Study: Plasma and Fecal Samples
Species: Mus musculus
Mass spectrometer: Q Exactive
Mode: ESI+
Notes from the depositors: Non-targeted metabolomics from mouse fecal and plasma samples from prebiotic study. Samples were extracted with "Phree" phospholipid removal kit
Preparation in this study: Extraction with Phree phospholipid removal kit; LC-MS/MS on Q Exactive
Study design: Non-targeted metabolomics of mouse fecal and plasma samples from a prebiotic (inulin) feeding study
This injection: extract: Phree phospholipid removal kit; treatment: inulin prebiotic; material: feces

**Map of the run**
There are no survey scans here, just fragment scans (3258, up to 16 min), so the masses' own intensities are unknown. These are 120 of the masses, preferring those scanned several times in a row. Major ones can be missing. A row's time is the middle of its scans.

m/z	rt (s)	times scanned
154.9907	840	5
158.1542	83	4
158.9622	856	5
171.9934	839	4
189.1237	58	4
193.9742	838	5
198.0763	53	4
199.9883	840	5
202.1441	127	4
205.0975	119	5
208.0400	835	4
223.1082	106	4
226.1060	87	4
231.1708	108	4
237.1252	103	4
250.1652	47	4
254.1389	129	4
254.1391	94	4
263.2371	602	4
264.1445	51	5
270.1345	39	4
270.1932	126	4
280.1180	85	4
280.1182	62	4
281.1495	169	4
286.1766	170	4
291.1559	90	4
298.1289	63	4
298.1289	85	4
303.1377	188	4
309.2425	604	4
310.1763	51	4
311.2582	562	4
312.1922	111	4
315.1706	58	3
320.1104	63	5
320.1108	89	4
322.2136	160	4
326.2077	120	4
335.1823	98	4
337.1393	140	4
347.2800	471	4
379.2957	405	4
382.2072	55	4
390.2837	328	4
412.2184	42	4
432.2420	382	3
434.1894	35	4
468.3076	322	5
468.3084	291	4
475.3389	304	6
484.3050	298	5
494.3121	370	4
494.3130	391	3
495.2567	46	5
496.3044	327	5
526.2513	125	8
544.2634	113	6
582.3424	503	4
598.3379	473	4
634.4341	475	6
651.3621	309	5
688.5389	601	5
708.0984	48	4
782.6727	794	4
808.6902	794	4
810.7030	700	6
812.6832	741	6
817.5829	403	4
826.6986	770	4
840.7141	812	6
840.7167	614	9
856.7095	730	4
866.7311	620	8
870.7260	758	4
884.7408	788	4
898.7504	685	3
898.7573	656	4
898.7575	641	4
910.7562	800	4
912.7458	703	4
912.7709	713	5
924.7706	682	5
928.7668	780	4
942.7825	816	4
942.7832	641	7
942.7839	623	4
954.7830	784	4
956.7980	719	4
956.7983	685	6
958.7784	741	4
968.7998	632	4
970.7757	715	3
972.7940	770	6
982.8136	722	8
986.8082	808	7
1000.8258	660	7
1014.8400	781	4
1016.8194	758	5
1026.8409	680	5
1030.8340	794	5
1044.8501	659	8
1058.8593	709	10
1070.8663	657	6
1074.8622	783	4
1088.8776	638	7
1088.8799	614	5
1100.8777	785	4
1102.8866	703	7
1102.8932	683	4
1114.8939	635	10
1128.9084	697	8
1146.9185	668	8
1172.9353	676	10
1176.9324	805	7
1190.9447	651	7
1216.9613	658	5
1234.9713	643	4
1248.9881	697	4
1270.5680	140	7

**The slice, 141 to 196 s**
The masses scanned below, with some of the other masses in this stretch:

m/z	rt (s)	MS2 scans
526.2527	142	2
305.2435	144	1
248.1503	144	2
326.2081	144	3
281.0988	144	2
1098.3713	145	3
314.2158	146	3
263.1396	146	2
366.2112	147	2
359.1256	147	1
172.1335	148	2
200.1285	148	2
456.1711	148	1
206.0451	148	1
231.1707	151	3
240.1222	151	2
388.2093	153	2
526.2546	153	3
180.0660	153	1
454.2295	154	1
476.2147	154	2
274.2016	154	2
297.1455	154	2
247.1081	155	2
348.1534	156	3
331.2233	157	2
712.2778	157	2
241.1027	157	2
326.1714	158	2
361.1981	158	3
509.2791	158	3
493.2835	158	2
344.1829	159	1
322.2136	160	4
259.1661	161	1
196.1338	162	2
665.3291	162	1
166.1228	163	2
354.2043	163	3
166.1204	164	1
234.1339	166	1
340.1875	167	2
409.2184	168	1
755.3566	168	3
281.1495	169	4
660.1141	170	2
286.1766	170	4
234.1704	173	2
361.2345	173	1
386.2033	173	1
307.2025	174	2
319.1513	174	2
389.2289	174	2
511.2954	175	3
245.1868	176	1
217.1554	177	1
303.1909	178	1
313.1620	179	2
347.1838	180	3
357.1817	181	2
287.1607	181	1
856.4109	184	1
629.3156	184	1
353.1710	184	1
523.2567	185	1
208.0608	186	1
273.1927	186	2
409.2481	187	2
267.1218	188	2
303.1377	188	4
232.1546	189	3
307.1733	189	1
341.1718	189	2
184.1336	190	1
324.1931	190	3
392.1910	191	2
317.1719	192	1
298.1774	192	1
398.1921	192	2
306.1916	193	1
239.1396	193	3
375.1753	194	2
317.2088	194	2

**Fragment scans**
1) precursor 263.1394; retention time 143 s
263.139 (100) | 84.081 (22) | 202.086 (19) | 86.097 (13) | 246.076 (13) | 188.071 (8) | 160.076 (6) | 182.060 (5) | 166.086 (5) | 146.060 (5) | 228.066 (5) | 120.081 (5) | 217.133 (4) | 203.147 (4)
Ion formula probably C14H19N2O3+.
Fragment ions:
84.081: C5H10N+
86.097: C5H12N+
120.081: C8H10N+
146.060: C9H8NO+
160.076: C10H10NO+
166.086: C9H12NO2+
182.060: C12H8NO+
188.071: C11H10NO2+
202.086: C12H12NO2+
217.133: C13H17N2O+
263.139: C14H19N2O3+ (precursor)

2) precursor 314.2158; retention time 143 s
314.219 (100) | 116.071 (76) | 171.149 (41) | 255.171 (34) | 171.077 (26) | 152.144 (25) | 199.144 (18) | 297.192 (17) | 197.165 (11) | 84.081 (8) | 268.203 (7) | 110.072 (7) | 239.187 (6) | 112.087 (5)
Small ions: 152.144 C10H18N+, 116.071 C5H10NO2+, 110.072 C5H8N3+, 84.081 C5H10N+. No formula scored well. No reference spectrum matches.

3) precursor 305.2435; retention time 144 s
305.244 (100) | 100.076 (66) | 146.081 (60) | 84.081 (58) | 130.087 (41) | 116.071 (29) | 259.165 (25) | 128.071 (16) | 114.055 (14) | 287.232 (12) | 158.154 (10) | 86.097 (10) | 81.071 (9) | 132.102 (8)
Composition C15H33N2O4+; not identified further.
Fragment ions:
81.071: C6H9+
84.081: C5H10N+
86.097: C5H12N+
100.076: C5H10NO+
114.055: C5H8NO2+
116.071: C5H10NO2+
128.071: C6H10NO2+
130.087: C6H12NO2+
132.102: C6H14NO2+
146.081: C6H12NO3+
158.154: C9H20NO+
287.232: C15H31N2O3+
305.244: C15H33N2O4+ (precursor)
Possible structures for C15H32N2O4 [M+H]+ (probability):
2-amino-6-(1,4-dihydroxynonan-3-ylamino)hexanoic acid, CCCCCC(O)C(CCO)NCCCCC(N)C(=O)O (0.22)
none of these (0.78)

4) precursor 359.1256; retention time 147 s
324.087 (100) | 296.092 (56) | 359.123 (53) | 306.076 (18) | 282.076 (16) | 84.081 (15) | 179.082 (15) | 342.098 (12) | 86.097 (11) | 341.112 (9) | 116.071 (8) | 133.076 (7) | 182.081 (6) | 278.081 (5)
Small ions: 133.076 C8H9N2+, 116.071 C5H10NO2+, 86.097 C5H12N+, 84.081 C5H10N+. Possible markers: 84.081 (lysine or pipecolate immonium). Ranked ion formulas (unconfirmed): C18H19N2O6+, score 0.47. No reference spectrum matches.

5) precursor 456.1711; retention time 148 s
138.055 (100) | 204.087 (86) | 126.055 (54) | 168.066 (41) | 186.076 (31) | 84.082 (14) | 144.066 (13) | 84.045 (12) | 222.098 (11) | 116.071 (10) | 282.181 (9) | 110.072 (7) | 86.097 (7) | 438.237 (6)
C17H30NO13+; most likely C17H29NO13 as [M+H]+. No structure assigned.
Fragment ions:
84.045: C4H6NO+
84.082: C5H10N+
86.097: C5H12N+
116.071: C5H10NO2+
126.055: C6H8NO2+
138.055: C7H8NO2+
144.066: C6H10NO3+
168.066: C8H10NO3+
186.076: C8H12NO4+
204.087: C8H14NO5+
222.098: C8H16NO6+

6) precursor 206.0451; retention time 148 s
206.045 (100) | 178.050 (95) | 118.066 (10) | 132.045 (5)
Likely xanthurenic acid, O=C(O)c1cc(O)c2cccc(O)c2n1 (C10H7NO4, [M+H]+). Likely class: Quinolines and derivatives.
Fragment ions:
118.066: C8H8N+
132.045: C8H6NO+
178.050: C9H8NO3+
206.045: C10H8NO4+ (precursor)
Possible structures for C10H7NO4 [M+H]+ (probability):
xanthurenic acid, O=C(O)c1cc(O)c2cccc(O)c2n1 (0.71)
none of these (0.29)

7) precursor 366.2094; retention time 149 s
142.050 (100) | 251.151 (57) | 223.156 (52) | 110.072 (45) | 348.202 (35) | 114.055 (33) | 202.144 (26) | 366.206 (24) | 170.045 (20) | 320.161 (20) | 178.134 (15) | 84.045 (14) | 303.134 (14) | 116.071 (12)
Small ions: 142.050 C6H8NO3+, 116.071 C5H10NO2+, 114.055 C5H8NO2+, 84.045 C4H6NO+. No formula scored well. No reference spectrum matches.

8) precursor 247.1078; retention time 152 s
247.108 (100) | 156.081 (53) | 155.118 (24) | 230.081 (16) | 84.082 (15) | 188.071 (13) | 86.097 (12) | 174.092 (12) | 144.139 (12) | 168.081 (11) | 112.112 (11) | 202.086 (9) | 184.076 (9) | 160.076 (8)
C13H15N2O3+; most likely C13H14N2O3 as [M+H]+. No structure assigned.
Fragment ions:
84.082: C5H10N+
156.081: C11H10N+
160.076: C10H10NO+
168.081: C12H10N+
174.092: C11H12NO+
184.076: C12H10NO+
188.071: C11H10NO2+
202.086: C12H12NO2+
230.081: C13H12NO3+
247.108: C13H15N2O3+ (precursor)

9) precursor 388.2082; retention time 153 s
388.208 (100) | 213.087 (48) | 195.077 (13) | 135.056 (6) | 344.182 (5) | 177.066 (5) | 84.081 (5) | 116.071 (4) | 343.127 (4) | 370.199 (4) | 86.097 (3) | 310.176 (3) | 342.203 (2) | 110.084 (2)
Ion formula probably C17H30N3O7+. Another ion of the same compound would help confirm this.
Fragment ions:
84.081: C5H10N+
86.097: C5H12N+
116.071: C5H10NO2+
135.056: C7H7N2O+
177.066: C9H9N2O2+
195.077: C9H11N2O3+
213.087: C9H13N2O4+
310.176: C15H24N3O4+
342.203: C16H28N3O5+
344.182: C15H26N3O6+
370.199: C17H28N3O6+
388.208: C17H30N3O7+ (precursor)

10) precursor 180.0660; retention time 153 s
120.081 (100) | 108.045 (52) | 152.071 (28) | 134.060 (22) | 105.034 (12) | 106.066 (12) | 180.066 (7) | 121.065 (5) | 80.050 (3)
Composition C9H10NO3+; not identified further.
Fragment ions:
105.034: C7H5O+
106.066: C7H8N+
108.045: C6H6NO+
121.065: C8H9O+
134.060: C8H8NO+
152.071: C8H10NO2+
180.066: C9H10NO3+ (precursor)

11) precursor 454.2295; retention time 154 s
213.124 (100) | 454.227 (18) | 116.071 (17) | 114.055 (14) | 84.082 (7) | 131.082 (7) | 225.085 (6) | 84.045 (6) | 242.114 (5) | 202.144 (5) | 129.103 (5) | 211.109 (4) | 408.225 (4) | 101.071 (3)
C20H32N5O7+; most likely C20H31N5O7 as [M+H]+. No structure assigned. Another ion of the same compound would help confirm this.
Fragment ions:
84.045: C4H6NO+
84.082: C5H10N+
114.055: C5H8NO2+
116.071: C5H10NO2+
129.103: C6H13N2O+
131.082: C5H11N2O2+
202.144: C10H20NO3+
211.109: C10H15N2O3+
213.124: C10H17N2O3+
242.114: C10H16N3O4+
408.225: C19H30N5O5+
454.227: C20H32N5O7+ (precursor)

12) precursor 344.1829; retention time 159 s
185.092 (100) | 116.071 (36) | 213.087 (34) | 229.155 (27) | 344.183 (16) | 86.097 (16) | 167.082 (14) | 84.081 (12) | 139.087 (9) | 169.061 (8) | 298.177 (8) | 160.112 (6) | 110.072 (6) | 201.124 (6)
C15H26N3O6+; most likely C15H25N3O6 as [M+H]+. No structure assigned.
Fragment ions:
84.081: C5H10N+
86.097: C5H12N+
110.072: C5H8N3+
116.071: C5H10NO2+
139.087: C7H11N2O+
160.112: C11H14N+
167.082: C8H11N2O2+
169.061: C7H9N2O3+
185.092: C8H13N2O3+
201.124: C9H17N2O3+
213.087: C9H13N2O4+
229.155: C11H21N2O3+
298.177: C14H24N3O4+
344.183: C15H26N3O6+ (precursor)

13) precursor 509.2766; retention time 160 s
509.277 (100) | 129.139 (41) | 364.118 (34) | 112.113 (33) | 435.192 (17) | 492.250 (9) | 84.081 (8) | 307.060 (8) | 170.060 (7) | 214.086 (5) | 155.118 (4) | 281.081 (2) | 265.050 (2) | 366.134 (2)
C28H37N4O5+; most likely C28H36N4O5 as [M+H]+. No structure assigned.
Fragment ions:
84.081: C5H10N+
112.113: C7H14N+
129.139: C7H17N2+
155.118: C8H15N2O+
170.060: C11H8NO+
214.086: C13H12NO2+
265.050: C16H9O4+
281.081: C17H13O4+
307.060: C18H11O5+
364.118: C21H18NO5+
366.134: C21H20NO5+
435.192: C25H27N2O5+
492.250: C28H34N3O5+
509.277: C28H37N4O5+ (precursor)

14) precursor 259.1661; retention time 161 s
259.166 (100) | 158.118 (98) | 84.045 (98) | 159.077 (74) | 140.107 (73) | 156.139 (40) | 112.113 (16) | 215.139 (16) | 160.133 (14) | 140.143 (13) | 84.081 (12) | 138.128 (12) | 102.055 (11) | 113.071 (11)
C12H23N2O4+; most likely C12H22N2O4 as [M+H]+. No structure assigned. Likely class: Carboxylic acids and derivatives.
Fragment ions:
84.045: C4H6NO+
84.081: C5H10N+
102.055: C4H8NO2+
112.113: C7H14N+
113.071: C5H9N2O+
138.128: C9H16N+
140.107: C8H14NO+
140.143: C9H18N+
156.139: C9H18NO+
158.118: C8H16NO2+
159.077: C6H11N2O3+
160.133: C8H18NO2+
215.139: C10H19N2O3+
259.166: C12H23N2O4+ (precursor)

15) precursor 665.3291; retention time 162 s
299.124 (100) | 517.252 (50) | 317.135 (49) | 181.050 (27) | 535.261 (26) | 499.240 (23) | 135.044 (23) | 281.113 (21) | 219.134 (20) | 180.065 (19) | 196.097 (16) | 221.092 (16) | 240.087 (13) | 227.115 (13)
Ranked ion formulas (unconfirmed): C33H49N2O12+, score 0.17. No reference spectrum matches.

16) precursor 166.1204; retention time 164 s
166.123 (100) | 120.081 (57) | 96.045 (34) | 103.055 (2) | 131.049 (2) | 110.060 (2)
Small ions: 120.081 C8H10N+. Possible markers: 120.081 (phenylalanine immonium). No formula scored well. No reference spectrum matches.

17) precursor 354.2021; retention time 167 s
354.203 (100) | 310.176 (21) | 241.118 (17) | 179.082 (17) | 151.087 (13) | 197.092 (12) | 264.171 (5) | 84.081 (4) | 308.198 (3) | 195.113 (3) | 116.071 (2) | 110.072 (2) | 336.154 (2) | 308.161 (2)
Ion formula probably C17H28N3O5+.
Fragment ions:
84.081: C5H10N+
110.072: C5H8N3+
116.071: C5H10NO2+
151.087: C8H11N2O+
179.082: C9H11N2O2+
195.113: C10H15N2O2+
197.092: C9H13N2O3+
241.118: C11H17N2O4+
264.171: C14H22N3O2+
308.161: C15H22N3O4+
308.198: C16H26N3O3+
310.176: C15H24N3O4+
354.203: C17H28N3O5+ (precursor)

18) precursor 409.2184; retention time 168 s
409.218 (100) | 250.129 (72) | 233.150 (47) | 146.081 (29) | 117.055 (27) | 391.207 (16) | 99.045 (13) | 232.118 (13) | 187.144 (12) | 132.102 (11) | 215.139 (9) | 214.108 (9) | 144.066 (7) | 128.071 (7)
C17H33N2O9+; most likely C17H32N2O9 as [M+H]+. No structure assigned.
Fragment ions:
99.045: C5H7O2+
117.055: C5H9O3+
128.071: C6H10NO2+
132.102: C6H14NO2+
144.066: C6H10NO3+
146.081: C6H12NO3+
187.144: C9H19N2O2+
214.108: C10H16NO4+
215.139: C10H19N2O3+
232.118: C10H18NO5+
233.150: C10H21N2O4+
250.129: C10H20NO6+
391.207: C17H31N2O8+
409.218: C17H33N2O9+ (precursor)

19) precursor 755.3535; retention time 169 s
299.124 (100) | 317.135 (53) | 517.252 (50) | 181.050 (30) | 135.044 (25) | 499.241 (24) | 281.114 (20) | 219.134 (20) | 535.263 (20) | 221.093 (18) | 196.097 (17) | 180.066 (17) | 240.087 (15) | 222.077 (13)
No formula scored well. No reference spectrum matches.

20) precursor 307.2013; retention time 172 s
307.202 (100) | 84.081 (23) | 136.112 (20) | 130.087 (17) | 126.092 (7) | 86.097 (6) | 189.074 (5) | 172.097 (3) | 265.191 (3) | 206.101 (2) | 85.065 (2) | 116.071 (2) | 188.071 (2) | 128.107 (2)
C17H27N2O3+; most likely C17H26N2O3 as [M+H]+. No structure assigned.
Fragment ions:
84.081: C5H10N+
85.065: C5H9O+
86.097: C5H12N+
116.071: C5H10NO2+
126.092: C7H12NO+
128.107: C7H14NO+
130.087: C6H12NO2+
136.112: C9H14N+
172.097: C8H14NO3+
265.191: C15H25N2O2+
307.202: C17H27N2O3+ (precursor)
Possible structures for C17H26N2O3 [M+H]+ (probability):
CC(=O)NC(CCCCNCCCc1ccccc1)C(=O)O (in silico) (0.19)
none of these (0.81)

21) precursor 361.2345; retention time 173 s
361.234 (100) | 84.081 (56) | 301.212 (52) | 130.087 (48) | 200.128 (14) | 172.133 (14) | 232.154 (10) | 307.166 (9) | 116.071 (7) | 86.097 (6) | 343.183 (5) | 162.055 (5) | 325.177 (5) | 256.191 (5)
C17H33N2O6+; most likely C17H32N2O6 as [M+H]+. No structure assigned.
Fragment ions:
84.081: C5H10N+
86.097: C5H12N+
116.071: C5H10NO2+
130.087: C6H12NO2+
162.055: C9H8NO2+
172.133: C9H18NO2+
200.128: C10H18NO3+
232.154: C11H22NO4+
256.191: C14H26NO3+
301.212: C15H29N2O4+
361.234: C17H33N2O6+ (precursor)

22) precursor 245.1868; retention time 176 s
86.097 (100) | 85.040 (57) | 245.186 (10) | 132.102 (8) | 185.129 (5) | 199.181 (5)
C12H25N2O3+; most likely C12H24N2O3 as [M+H]+. No structure assigned.
Fragment ions:
85.040: C3H5N2O+
86.097: C5H12N+
132.102: C6H14NO2+
185.129: C9H17N2O2+
199.181: C11H23N2O+
245.186: C12H25N2O3+ (precursor)
Possible structures for C12H24N2O3 [M+H]+ (probability):
H-Leu-Ile-OH, CCC(C)C(NC(=O)C(N)CC(C)C)C(=O)O (0.08)
Leucylleucine, CC(C)CC(N)C(=O)NC(CC(C)C)C(=O)O (0.05)
none of these (0.87)

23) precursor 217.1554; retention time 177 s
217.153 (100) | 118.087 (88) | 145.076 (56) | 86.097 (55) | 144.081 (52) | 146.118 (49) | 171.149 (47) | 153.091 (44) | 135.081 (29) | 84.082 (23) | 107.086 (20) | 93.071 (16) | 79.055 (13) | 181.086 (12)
Small ions: 146.118 C7H16NO2+, 118.087 C5H12NO2+, 107.086 C8H11+, 93.071 C7H9+, 86.097 C5H12N+, 84.082 C5H10N+, 79.055 C6H7+. Possible markers: 86.097 (leucine or isoleucine immonium), 84.082 (lysine or pipecolate immonium). No formula scored well. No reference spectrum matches.

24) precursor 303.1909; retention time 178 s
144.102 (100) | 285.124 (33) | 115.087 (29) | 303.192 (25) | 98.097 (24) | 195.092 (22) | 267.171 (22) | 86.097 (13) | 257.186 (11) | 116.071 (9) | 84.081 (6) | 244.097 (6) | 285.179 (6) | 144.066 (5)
C14H27N2O5+; most likely C14H26N2O5 as [M+H]+. No structure assigned.
Fragment ions:
84.081: C5H10N+
86.097: C5H12N+
98.097: C6H12N+
115.087: C5H11N2O+
116.071: C5H10NO2+
144.066: C6H10NO3+
144.102: C7H14NO2+
257.186: C13H25N2O3+
267.171: C14H23N2O3+
303.192: C14H27N2O5+ (precursor)

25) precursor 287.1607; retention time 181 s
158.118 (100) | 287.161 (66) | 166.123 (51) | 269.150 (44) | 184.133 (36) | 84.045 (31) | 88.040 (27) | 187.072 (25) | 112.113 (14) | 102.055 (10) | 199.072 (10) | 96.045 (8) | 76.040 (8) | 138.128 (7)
Composition C13H23N2O5+; not identified further. Likely class: Carboxylic acids and derivatives.
Fragment ions:
76.040: C2H6NO2+
84.045: C4H6NO+
88.040: C3H6NO2+
96.045: C5H6NO+
102.055: C4H8NO2+
112.113: C7H14N+
138.128: C9H16N+
158.118: C8H16NO2+
166.123: C10H16NO+
184.133: C10H18NO2+
187.072: C7H11N2O4+
199.072: C8H11N2O4+
269.150: C13H21N2O4+
287.161: C13H23N2O5+ (precursor)

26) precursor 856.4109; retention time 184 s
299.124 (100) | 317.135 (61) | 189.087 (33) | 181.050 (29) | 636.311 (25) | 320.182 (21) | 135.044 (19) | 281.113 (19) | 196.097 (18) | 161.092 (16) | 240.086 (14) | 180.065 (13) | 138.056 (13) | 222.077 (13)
Small ions: 161.092 C6H13N2O3+, 138.056 C7H8NO2+. No formula scored well. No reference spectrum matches.

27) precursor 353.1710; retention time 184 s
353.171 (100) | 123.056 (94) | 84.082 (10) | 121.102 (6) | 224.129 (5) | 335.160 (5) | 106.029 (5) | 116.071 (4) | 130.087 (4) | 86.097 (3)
Ion formula probably C17H25N2O6+. Another ion of the same compound would help confirm this.
Fragment ions:
84.082: C5H10N+
106.029: C6H4NO+
116.071: C5H10NO2+
121.102: C9H13+
123.056: C6H7N2O+
130.087: C6H12NO2+
224.129: C12H18NO3+
335.160: C17H23N2O5+
353.171: C17H25N2O6+ (precursor)

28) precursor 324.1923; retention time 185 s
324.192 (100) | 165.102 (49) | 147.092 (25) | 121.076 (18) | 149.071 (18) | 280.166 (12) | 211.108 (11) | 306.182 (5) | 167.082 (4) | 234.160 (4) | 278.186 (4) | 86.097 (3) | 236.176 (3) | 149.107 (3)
C16H26N3O4+; most likely C16H25N3O4 as [M+H]+. No structure assigned.
Fragment ions:
86.097: C5H12N+
121.076: C7H9N2+
147.092: C9H11N2+
149.071: C8H9N2O+
149.107: C9H13N2+
165.102: C9H13N2O+
167.082: C8H11N2O2+
211.108: C10H15N2O3+
234.160: C13H20N3O+
236.176: C13H22N3O+
278.186: C15H24N3O2+
280.166: C14H22N3O3+
306.182: C16H24N3O3+
324.192: C16H26N3O4+ (precursor)

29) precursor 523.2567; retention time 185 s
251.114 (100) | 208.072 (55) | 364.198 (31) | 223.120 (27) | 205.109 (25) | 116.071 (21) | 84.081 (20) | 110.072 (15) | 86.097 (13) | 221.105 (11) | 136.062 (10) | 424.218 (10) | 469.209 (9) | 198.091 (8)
Small ions: 136.062 C5H6N5+, 116.071 C5H10NO2+, 86.097 C5H12N+, 84.081 C5H10N+. Possible markers: 84.081 (lysine or pipecolate immonium). No formula scored well. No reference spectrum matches.

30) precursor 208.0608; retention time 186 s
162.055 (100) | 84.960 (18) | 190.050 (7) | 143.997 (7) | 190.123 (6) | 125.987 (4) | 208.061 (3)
C10H10NO4+; most likely C10H9NO4 as [M+H]+. No structure assigned.
Fragment ions:
162.055: C9H8NO2+
190.050: C10H8NO3+
208.061: C10H10NO4+ (precursor)

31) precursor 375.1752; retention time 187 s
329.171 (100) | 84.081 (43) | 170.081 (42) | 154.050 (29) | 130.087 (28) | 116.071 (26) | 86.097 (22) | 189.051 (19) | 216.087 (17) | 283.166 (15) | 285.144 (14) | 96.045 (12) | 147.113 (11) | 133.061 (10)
Composition C16H27N2O8+; not identified further. Likely class: Carboxylic acids and derivatives.
Fragment ions:
84.081: C5H10N+
86.097: C5H12N+
96.045: C5H6NO+
116.071: C5H10NO2+
130.087: C6H12NO2+
133.061: C4H9N2O3+
147.113: C6H15N2O2+
154.050: C7H8NO3+
170.081: C8H12NO3+
189.051: C6H9N2O5+
216.087: C9H14NO5+
283.166: C14H23N2O4+
285.144: C13H21N2O5+
329.171: C15H25N2O6+

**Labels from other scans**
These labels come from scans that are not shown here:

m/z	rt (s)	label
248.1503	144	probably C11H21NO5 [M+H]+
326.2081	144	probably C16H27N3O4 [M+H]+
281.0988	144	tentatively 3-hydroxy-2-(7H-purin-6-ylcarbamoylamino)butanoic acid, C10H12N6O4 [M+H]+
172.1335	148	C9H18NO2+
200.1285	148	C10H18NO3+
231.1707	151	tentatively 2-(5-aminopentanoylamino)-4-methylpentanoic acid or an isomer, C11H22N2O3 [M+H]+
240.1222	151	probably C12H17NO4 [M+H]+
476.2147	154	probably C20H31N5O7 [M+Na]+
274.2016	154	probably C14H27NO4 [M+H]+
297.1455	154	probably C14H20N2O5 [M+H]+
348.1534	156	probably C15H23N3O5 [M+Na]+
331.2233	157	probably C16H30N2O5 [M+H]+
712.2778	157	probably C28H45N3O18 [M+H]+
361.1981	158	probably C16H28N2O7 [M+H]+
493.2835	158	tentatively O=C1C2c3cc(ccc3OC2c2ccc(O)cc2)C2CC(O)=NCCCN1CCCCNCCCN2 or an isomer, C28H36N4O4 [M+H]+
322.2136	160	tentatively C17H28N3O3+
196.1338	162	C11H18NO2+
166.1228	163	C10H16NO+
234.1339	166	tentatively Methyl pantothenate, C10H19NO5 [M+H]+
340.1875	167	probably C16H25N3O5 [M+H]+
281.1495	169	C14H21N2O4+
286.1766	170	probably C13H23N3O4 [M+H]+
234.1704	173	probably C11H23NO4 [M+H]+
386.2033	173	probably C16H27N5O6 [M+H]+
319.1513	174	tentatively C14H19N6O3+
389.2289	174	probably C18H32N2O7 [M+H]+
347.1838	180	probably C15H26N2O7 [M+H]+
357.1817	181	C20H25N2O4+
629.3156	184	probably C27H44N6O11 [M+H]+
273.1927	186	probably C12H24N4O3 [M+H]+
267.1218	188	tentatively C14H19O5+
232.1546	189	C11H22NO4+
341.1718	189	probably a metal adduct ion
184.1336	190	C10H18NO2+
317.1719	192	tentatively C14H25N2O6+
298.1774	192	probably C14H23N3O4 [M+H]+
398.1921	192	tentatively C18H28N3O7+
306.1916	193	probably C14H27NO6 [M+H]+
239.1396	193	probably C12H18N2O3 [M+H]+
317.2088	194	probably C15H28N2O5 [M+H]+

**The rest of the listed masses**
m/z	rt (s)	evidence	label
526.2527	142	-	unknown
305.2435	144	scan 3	C15H33N2O4+
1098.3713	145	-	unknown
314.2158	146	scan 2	unknown
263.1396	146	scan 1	tentatively C14H19N2O3+
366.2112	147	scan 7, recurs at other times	unknown (perhaps background, or a peak's tail)
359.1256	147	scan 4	unknown
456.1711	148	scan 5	probably C17H29NO13 [M+H]+
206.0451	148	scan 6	likely xanthurenic acid, C10H7NO4 [M+H]+
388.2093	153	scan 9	tentatively C17H30N3O7+
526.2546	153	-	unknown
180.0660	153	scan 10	C9H10NO3+
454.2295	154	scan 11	probably C20H31N5O7 [M+H]+
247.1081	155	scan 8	probably C13H14N2O3 [M+H]+
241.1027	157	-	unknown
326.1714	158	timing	probably [M+H]+ of the molecule that gives 348.1534 (C15H23N3O5)
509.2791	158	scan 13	probably C28H36N4O5 [M+H]+
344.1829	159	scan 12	probably C15H25N3O6 [M+H]+
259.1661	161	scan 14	probably C12H22N2O4 [M+H]+
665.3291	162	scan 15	unknown
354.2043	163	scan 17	tentatively C17H28N3O5+
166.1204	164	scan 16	unknown
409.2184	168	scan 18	probably C17H32N2O9 [M+H]+
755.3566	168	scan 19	unknown
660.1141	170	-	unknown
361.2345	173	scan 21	probably C17H32N2O6 [M+H]+
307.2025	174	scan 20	probably C17H26N2O3 [M+H]+
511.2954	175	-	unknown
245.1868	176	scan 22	probably C12H24N2O3 [M+H]+
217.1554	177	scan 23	unknown
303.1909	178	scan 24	probably C14H26N2O5 [M+H]+
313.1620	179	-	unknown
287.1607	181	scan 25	C13H23N2O5+
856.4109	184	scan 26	unknown
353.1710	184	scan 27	tentatively C17H25N2O6+
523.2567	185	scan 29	unknown
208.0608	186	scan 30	probably C10H9NO4 [M+H]+
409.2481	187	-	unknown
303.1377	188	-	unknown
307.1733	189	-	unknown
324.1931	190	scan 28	probably C16H25N3O4 [M+H]+
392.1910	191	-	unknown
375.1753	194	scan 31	C16H27N2O8+

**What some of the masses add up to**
- At 156 s, 2 masses probably come from one molecule, C15H23N3O5: 348.1534 [M+Na]+ and 326.1714 [M+H]+.